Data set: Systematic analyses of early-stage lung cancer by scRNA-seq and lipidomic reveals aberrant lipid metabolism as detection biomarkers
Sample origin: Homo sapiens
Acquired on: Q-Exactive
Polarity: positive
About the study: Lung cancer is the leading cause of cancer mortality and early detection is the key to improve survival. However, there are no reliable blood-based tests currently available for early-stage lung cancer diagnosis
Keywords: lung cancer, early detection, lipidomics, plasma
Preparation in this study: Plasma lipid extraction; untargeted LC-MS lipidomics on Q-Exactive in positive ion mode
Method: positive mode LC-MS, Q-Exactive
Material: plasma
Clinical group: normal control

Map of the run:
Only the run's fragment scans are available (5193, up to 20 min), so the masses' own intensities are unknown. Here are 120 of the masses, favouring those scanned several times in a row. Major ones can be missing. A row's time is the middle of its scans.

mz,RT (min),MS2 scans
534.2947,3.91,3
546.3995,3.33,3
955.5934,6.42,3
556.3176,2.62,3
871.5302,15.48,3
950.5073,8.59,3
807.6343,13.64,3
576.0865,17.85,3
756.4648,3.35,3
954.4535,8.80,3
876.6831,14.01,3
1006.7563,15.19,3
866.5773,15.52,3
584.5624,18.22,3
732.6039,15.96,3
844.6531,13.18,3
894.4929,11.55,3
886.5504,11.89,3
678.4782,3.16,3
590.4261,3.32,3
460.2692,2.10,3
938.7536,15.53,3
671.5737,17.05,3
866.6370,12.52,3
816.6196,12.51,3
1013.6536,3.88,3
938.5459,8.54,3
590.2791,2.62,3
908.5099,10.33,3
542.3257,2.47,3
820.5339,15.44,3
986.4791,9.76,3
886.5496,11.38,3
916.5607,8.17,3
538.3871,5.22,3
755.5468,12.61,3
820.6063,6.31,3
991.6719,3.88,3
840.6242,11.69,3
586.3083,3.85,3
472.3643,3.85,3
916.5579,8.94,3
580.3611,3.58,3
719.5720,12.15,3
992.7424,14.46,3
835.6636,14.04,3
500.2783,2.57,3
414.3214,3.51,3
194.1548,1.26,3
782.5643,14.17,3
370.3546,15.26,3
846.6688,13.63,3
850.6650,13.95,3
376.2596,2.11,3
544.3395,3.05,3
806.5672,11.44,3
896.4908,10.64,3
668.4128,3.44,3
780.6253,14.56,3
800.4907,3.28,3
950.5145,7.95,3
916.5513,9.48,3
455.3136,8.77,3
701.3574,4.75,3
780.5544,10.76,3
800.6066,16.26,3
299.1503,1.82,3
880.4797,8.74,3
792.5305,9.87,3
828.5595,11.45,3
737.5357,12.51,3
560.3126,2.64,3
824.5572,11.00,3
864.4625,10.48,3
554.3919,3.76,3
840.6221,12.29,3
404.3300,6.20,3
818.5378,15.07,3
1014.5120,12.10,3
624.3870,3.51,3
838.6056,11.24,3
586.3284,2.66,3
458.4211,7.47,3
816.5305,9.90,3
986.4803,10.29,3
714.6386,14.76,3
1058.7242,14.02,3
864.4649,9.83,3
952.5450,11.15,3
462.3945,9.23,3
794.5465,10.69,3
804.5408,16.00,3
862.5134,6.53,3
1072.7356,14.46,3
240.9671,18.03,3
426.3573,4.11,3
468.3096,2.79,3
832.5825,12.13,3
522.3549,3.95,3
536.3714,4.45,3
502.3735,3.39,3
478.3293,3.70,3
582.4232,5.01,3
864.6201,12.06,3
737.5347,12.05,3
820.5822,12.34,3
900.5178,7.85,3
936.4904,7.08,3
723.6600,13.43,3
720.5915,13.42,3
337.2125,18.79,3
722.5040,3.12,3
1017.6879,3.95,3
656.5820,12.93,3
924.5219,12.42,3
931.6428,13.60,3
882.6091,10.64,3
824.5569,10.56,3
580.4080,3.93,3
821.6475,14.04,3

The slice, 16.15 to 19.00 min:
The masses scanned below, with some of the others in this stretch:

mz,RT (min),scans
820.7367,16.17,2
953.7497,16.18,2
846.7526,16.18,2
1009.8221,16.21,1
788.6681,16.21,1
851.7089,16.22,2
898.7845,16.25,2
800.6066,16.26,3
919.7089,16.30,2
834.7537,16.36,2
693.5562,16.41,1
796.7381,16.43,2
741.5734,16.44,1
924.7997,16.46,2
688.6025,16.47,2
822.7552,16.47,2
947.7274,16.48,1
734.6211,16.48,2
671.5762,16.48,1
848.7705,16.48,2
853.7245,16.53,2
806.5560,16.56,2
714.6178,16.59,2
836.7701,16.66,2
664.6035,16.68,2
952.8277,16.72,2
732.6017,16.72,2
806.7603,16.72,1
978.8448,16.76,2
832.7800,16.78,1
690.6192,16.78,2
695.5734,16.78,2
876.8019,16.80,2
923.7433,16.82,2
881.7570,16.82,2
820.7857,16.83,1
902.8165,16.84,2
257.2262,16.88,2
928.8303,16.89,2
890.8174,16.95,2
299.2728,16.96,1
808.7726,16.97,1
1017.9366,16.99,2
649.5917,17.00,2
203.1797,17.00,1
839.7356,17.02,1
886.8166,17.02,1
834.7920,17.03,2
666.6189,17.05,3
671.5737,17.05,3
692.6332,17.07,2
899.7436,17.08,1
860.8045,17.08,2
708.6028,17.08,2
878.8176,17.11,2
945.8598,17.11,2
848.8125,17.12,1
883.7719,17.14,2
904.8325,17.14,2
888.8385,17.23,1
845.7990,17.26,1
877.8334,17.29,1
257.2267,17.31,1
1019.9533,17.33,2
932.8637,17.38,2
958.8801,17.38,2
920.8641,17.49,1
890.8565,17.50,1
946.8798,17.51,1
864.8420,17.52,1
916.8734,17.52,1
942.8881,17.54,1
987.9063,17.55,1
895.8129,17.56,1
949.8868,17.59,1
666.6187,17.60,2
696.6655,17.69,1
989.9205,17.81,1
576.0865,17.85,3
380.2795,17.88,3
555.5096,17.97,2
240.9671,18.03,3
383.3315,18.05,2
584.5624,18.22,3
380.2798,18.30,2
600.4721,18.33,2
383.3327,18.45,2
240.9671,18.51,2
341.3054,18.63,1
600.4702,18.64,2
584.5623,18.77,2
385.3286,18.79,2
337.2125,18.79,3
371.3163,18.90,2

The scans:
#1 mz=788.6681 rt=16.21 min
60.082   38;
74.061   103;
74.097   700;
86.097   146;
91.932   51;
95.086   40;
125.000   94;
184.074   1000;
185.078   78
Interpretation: Small ions: 86.097 C5H12N+, 74.097 C4H12N+, 74.061 C3H8NO+. No formula scored well. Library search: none.

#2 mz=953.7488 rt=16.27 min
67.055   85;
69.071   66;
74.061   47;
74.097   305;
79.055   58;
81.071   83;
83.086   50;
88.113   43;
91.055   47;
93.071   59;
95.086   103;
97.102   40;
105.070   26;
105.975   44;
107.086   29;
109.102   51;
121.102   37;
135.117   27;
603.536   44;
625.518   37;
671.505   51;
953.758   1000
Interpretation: Best ion formula, uncertain: C61H102NaO6+.

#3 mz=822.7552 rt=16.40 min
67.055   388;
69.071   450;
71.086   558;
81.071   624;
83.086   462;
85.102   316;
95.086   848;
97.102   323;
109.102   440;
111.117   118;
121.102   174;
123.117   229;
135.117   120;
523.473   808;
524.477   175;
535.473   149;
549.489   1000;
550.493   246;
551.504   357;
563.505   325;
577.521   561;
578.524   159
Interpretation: Lipid: TG 48:1 (C51H96O6, [M+NH4]+). Only the total of carbons and double bonds is known.

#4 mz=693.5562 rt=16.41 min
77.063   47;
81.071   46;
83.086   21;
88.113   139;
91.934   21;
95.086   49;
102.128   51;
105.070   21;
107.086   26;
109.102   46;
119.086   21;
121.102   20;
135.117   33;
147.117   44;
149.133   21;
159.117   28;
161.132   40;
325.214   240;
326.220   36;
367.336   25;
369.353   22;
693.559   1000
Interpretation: Tentatively the lipid CE 20:5 (C47H74O2, [M+Na]+).

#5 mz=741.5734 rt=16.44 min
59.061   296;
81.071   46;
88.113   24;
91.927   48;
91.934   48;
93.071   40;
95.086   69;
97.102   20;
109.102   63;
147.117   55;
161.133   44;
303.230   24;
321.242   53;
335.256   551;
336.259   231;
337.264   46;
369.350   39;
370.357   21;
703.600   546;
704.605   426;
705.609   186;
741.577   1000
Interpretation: Small ions: 147.117 C11H15+, 109.102 C8H13+, 95.086 C7H11+, 81.071 C6H9+, 59.061 C2H7N2+. No formula scored well. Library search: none.

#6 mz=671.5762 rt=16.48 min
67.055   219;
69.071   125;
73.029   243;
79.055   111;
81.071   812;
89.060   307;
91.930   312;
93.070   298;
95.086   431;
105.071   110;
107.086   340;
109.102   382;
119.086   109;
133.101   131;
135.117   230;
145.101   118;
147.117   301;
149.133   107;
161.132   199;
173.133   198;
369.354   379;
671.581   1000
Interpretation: Elutes with scan 4, and together they fit one molecule, C47H74O2, as [M+Na]+ there and [M+H]+ here. The ion is then C47H75O2+.

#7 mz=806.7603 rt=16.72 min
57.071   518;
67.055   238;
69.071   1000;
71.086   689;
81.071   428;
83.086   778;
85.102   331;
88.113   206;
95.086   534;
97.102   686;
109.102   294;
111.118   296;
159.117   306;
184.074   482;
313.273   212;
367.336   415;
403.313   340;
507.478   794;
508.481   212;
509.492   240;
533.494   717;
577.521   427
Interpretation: Small ions: 97.102 C7H13+, 95.086 C7H11+, 83.086 C6H11+, 71.086 C5H11+, 69.071 C5H9+. No formula scored well. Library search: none.

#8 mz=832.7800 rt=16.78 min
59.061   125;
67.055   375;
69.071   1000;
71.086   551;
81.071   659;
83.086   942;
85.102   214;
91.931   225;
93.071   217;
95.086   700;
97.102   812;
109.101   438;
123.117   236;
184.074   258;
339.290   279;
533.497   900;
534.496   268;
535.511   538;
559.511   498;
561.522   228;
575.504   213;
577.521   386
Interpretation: Best ion formula, uncertain: C53H102NO5+.

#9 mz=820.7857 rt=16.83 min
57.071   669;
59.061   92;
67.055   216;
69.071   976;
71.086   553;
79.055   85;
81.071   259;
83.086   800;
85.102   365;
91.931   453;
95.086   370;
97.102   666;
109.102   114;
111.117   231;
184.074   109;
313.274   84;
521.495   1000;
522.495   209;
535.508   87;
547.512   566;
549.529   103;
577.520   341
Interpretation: Small ions: 97.102 C7H13+, 83.086 C6H11+, 71.086 C5H11+, 69.071 C5H9+, 57.071 C4H9+. No formula scored well. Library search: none.

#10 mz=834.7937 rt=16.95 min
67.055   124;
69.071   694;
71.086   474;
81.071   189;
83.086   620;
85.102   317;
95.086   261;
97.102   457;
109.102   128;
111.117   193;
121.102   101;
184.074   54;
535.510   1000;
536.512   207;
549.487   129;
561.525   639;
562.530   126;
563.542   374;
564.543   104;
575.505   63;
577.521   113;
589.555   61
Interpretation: Best ion formula, uncertain: C53H104NO5+.

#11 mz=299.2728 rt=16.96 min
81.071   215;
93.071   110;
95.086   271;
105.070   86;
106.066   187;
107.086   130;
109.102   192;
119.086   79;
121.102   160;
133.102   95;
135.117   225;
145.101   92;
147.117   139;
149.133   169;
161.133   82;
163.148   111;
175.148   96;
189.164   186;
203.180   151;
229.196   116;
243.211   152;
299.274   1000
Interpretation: The ion is C22H35+.

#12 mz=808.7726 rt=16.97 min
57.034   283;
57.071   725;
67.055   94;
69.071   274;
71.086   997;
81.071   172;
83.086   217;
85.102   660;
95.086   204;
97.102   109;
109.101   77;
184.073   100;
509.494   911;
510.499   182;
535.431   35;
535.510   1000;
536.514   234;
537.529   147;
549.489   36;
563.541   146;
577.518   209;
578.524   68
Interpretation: Ion C51H102NO5+, likely [M+NH4]+ of C51H98O5; structure open. Likely class: Glycerolipids.

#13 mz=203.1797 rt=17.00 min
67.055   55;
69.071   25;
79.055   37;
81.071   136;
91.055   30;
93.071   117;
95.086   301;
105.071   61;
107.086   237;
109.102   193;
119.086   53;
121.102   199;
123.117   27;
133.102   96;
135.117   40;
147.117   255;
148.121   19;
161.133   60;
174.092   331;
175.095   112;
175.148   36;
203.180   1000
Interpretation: Precursor loses C2H4 to 175.148, C3H6 to 161.133, C4H8 to 147.117, C5H8 to 135.117. The ion is C15H23+.

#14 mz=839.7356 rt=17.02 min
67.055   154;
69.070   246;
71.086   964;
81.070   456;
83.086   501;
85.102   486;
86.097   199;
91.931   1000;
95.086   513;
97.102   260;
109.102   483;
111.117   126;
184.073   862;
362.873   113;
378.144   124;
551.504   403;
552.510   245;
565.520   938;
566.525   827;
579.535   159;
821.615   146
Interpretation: Small ions: 109.102 C8H13+, 95.086 C7H11+, 85.102 C6H13+, 83.086 C6H11+, 71.086 C5H11+. No formula scored well. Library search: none.

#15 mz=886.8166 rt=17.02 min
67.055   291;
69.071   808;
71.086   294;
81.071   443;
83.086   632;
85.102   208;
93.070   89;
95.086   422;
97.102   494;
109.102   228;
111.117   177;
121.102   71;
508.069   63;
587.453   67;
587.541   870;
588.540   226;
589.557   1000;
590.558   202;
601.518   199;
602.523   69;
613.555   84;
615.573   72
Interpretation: Best ion formula, uncertain: C57H108NO5+. Likely class: Glycerolipids.

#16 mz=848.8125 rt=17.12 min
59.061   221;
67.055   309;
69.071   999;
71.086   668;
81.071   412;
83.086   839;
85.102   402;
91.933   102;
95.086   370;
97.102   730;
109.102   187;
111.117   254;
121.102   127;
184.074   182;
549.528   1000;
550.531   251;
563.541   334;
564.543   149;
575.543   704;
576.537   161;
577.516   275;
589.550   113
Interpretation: Best ion formula, uncertain: C54H106NO5+.

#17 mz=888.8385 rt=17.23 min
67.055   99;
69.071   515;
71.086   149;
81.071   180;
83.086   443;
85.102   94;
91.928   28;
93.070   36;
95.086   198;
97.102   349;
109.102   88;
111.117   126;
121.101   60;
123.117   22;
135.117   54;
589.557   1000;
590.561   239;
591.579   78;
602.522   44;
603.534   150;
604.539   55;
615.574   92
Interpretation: Best ion formula, uncertain: C57H110NO5+.

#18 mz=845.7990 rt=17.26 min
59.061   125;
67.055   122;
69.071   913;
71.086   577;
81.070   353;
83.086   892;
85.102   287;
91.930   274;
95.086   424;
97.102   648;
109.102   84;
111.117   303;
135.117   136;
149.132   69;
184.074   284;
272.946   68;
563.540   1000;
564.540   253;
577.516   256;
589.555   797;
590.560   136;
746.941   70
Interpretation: Best ion formula, uncertain: C55H105O5+.

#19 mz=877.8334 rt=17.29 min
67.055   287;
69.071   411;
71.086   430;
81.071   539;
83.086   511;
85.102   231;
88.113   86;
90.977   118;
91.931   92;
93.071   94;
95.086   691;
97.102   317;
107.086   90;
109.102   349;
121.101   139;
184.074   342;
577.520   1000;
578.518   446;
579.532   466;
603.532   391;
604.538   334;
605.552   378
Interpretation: Small ions: 95.086 C7H11+, 83.086 C6H11+, 81.071 C6H9+, 71.086 C5H11+, 69.071 C5H9+. No formula scored well. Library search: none.

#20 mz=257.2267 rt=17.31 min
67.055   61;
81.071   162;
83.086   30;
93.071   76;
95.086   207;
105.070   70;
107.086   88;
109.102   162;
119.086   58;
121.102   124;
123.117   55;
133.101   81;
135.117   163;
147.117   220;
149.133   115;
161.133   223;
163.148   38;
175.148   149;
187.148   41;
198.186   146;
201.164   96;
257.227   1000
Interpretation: The ion is C19H29+. Likely class: Steroids and steroid derivatives.
Possible structures (probability): Androstane-3,17-diol, CC12CCC3C(CCC4CC(O)CCC43C)C1CCC2O as [M+H-2H2O]+ 0.17; CC12CCCC1C1CC=C3CC(O)CCC3(C)C1CC2 as [M+H-H2O]+ 0.09; CC12CCCC=C1CCC1C2CCC2(C)C(O)CCC12 as [M+H-H2O]+ 0.09; other 0.65

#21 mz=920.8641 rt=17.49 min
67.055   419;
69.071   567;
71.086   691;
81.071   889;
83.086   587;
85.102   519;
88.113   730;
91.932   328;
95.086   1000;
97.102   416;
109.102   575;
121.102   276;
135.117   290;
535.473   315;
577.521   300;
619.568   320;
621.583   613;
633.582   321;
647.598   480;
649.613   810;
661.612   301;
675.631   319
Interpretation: The ion is C58H114NO6+. Likely class: Glycerolipids.

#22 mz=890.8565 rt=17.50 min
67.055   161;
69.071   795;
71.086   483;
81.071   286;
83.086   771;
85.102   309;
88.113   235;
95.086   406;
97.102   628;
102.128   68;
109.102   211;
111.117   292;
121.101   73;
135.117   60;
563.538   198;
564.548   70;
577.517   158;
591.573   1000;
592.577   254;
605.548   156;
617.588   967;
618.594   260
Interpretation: The ion is C57H112NO5+. Likely class: Glycerolipids.

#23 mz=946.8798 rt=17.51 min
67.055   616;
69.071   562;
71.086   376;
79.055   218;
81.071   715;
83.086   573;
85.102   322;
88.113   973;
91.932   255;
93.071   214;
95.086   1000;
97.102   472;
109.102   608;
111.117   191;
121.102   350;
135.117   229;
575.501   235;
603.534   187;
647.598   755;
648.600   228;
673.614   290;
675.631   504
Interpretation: Best ion formula, uncertain: C60H116NO6+.

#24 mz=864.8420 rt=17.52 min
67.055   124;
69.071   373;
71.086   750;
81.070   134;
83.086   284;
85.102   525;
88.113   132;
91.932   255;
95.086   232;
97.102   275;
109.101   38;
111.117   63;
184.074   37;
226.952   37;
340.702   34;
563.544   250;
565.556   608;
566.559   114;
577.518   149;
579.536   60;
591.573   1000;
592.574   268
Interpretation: The ion is C55H110NO5+. Likely class: Glycerolipids.

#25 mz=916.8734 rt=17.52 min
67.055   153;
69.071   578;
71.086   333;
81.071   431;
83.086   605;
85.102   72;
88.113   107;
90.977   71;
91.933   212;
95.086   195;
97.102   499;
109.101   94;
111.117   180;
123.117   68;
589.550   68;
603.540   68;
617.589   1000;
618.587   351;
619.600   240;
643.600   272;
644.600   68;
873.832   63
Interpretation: The ion is C59H114NO5+. Likely class: Glycerolipids.

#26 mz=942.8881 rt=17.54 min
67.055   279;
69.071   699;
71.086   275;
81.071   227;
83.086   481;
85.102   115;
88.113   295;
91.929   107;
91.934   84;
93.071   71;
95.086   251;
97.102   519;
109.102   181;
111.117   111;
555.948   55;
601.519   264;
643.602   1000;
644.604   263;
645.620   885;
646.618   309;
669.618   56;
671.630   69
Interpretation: Best ion formula, uncertain: C61H116NO5+. This ion alone may not settle the call.

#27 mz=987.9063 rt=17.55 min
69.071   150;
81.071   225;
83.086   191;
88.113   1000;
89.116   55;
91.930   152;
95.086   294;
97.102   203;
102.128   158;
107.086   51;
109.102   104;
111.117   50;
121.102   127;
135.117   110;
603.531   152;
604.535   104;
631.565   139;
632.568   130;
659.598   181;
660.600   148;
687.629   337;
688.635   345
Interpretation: The ion is C62H119N2O6+. This ion alone may not settle the call.

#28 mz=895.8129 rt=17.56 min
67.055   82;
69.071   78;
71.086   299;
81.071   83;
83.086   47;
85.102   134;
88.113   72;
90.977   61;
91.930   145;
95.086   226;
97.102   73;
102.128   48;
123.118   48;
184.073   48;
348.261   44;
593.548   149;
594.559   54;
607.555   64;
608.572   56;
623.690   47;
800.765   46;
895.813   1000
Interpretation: Best ion formula, uncertain: C57H108NaO5+.

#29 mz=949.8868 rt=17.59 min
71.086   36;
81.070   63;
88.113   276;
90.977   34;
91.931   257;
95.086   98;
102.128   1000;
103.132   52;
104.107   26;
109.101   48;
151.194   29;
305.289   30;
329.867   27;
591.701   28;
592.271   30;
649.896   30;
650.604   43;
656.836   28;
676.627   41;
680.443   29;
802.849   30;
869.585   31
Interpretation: Best ion formula, uncertain: C59H117N2O6+. This ion alone may not settle the call.

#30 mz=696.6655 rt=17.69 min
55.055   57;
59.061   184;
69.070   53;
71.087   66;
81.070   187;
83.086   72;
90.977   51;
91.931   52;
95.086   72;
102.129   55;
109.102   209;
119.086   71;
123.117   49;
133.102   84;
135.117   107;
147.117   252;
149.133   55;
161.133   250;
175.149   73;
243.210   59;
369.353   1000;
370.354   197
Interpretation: Fragments are those of a cholesteryl ester. Mass fits CE 20:1, C47H82O2, as [M+NH4]+.

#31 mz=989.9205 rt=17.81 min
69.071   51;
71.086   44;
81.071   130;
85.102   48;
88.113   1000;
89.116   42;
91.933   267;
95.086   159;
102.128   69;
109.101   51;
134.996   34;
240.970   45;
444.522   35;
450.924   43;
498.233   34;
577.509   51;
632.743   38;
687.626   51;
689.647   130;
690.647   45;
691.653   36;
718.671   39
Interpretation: The ion is C62H121N2O6+. This ion alone may not settle the call.

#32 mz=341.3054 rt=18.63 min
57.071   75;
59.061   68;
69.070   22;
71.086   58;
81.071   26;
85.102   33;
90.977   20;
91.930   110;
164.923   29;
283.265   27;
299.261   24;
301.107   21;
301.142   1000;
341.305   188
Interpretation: The ion is C21H41O3+. Some main peaks are unassigned, so the spectrum may be mixed.

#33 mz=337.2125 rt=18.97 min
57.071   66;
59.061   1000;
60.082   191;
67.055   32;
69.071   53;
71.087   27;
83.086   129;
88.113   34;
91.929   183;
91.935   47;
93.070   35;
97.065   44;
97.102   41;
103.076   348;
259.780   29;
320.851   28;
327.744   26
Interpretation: Small ions: 83.086 C6H11+, 69.071 C5H9+, 60.082 C3H10N+, 59.061 C2H7N2+, 57.071 C4H9+. Ranked ion formulas (unconfirmed): C18H29N2O4+ 0.69. The first would be C18H28N2O4 as [M+H]+. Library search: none.

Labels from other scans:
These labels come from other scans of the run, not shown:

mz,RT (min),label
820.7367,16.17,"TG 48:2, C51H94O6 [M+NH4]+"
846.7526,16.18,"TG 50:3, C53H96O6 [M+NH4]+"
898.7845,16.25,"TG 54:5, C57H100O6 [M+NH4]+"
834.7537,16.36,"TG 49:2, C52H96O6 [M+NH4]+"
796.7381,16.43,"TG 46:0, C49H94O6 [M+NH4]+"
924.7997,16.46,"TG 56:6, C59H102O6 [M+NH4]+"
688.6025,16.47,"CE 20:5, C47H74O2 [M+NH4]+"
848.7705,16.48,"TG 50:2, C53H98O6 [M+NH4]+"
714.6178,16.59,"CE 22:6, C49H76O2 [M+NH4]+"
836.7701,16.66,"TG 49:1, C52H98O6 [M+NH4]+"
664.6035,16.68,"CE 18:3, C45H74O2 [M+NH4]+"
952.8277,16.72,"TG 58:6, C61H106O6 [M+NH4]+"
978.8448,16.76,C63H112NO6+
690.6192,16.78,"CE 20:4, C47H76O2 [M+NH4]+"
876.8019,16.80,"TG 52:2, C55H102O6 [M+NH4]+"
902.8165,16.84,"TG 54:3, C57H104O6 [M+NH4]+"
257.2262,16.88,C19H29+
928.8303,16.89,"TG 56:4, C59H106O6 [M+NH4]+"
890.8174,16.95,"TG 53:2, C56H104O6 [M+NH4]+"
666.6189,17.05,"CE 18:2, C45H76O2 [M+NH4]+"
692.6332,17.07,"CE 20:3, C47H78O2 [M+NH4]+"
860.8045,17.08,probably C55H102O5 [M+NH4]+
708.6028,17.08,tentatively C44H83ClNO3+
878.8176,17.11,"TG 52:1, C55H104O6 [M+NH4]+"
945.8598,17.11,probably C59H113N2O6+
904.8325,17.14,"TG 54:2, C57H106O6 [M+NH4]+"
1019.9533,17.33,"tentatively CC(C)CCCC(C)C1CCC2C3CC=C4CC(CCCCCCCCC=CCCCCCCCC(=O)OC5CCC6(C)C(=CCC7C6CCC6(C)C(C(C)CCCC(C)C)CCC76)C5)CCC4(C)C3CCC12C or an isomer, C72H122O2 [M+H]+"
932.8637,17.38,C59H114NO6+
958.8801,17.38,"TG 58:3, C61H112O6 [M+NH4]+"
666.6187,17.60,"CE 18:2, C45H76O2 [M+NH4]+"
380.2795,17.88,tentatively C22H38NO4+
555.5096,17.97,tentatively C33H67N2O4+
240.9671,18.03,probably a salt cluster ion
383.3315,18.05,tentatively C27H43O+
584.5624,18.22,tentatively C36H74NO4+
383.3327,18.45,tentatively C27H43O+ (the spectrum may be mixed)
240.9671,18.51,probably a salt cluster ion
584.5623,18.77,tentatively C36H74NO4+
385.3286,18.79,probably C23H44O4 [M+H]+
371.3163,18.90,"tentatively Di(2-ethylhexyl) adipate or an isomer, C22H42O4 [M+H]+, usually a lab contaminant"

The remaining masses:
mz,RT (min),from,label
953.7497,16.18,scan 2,tentatively C61H102NaO6+
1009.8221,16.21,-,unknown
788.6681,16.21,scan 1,unknown
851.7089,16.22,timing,probably [M+Na]+ of the molecule that gives 846.7526 (TG 50:3)
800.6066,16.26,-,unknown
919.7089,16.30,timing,probably [M+K]+ of the molecule that gives 898.7845 (TG 54:5)
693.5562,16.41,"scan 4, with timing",probably [M+Na]+ of the molecule that gives 688.6025 (CE 20:5)
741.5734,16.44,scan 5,unknown
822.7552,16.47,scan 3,"TG 48:1, C51H96O6 [M+NH4]+"
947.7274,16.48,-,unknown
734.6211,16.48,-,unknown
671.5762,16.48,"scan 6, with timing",probably [M+H]+ of the molecule that gives 688.6025 (CE 20:5)
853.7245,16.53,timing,probably [M+Na]+ of the molecule that gives 848.7705 (TG 50:2)
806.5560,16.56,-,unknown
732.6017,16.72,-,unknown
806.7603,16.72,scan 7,unknown
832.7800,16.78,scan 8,tentatively C53H102NO5+
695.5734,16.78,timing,probably [M+Na]+ of the molecule that gives 690.6192 (CE 20:4)
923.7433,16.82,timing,probably [M+K]+ of the molecule that gives 902.8165 (TG 54:3)
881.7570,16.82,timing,probably [M+Na]+ of the molecule that gives 876.8019 (TG 52:2)
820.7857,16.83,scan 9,unknown
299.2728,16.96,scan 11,C22H35+
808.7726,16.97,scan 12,probably C51H98O5 [M+NH4]+
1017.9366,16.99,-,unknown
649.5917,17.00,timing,probably [M+H]+ of the molecule that gives 666.6189 (CE 18:2)
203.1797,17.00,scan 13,C15H23+
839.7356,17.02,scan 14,unknown
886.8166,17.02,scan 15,tentatively C57H108NO5+
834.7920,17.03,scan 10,tentatively C53H104NO5+
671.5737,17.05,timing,probably [M+Na]+ of the molecule that gives 666.6189 (CE 18:2)
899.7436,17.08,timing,probably [M+K]+ of the molecule that gives 878.8176 (TG 52:1)
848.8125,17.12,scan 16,tentatively C54H106NO5+
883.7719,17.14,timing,probably [M+Na]+ of the molecule that gives 878.8176 (TG 52:1)
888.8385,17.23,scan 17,tentatively C57H110NO5+
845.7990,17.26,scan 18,tentatively C55H105O5+
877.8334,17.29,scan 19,unknown
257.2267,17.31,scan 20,C19H29+
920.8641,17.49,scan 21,C58H114NO6+
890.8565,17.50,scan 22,C57H112NO5+
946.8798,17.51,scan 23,tentatively C60H116NO6+
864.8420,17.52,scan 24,C55H110NO5+
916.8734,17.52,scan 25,C59H114NO5+
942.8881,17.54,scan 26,tentatively C61H116NO5+
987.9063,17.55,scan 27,probably C62H119N2O6+
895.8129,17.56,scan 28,tentatively C57H108NaO5+
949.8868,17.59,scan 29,tentatively C59H117N2O6+
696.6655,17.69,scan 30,"CE 20:1, C47H82O2 [M+NH4]+"
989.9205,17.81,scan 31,probably C62H121N2O6+
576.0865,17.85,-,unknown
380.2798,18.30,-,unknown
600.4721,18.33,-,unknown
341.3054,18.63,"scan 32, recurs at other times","probably C21H41O3+ (the spectrum may be mixed) (perhaps background, or a peak's tail)"
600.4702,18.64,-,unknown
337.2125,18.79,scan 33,unknown

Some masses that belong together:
- At 16.18 min, 2 masses probably come from one molecule, TG 50:3 (C53H96O6): 846.7526 [M+NH4]+ and 851.7089 [M+Na]+.
- At 16.25 min, 2 masses probably come from one molecule, TG 54:5 (C57H100O6): 898.7845 [M+NH4]+ and 919.7089 [M+K]+.
- At 16.47 min, 3 masses probably come from one molecule, CE 20:5 (C47H74O2): 688.6025 [M+NH4]+, 671.5762 [M+H]+ and 693.5562 [M+Na]+.
- At 16.48 min, 2 masses probably come from one molecule, TG 50:2 (C53H98O6): 848.7705 [M+NH4]+ and 853.7245 [M+Na]+.
- At 16.78 min, 2 masses probably come from one molecule, CE 20:4 (C47H76O2): 690.6192 [M+NH4]+ and 695.5734 [M+Na]+.
- At 16.80 min, 2 masses probably come from one molecule, TG 52:2 (C55H102O6): 876.8019 [M+NH4]+ and 881.7570 [M+Na]+.
- At 16.84 min, 2 masses probably come from one molecule, TG 54:3 (C57H104O6): 902.8165 [M+NH4]+ and 923.7433 [M+K]+.
- At 17.05 min, 3 masses probably come from one molecule, CE 18:2 (C45H76O2): 666.6189 [M+NH4]+, 649.5917 [M+H]+ and 671.5737 [M+Na]+.
- At 17.11 min, 3 masses probably come from one molecule, TG 52:1 (C55H104O6): 878.8176 [M+NH4]+, 883.7719 [M+Na]+ and 899.7436 [M+K]+.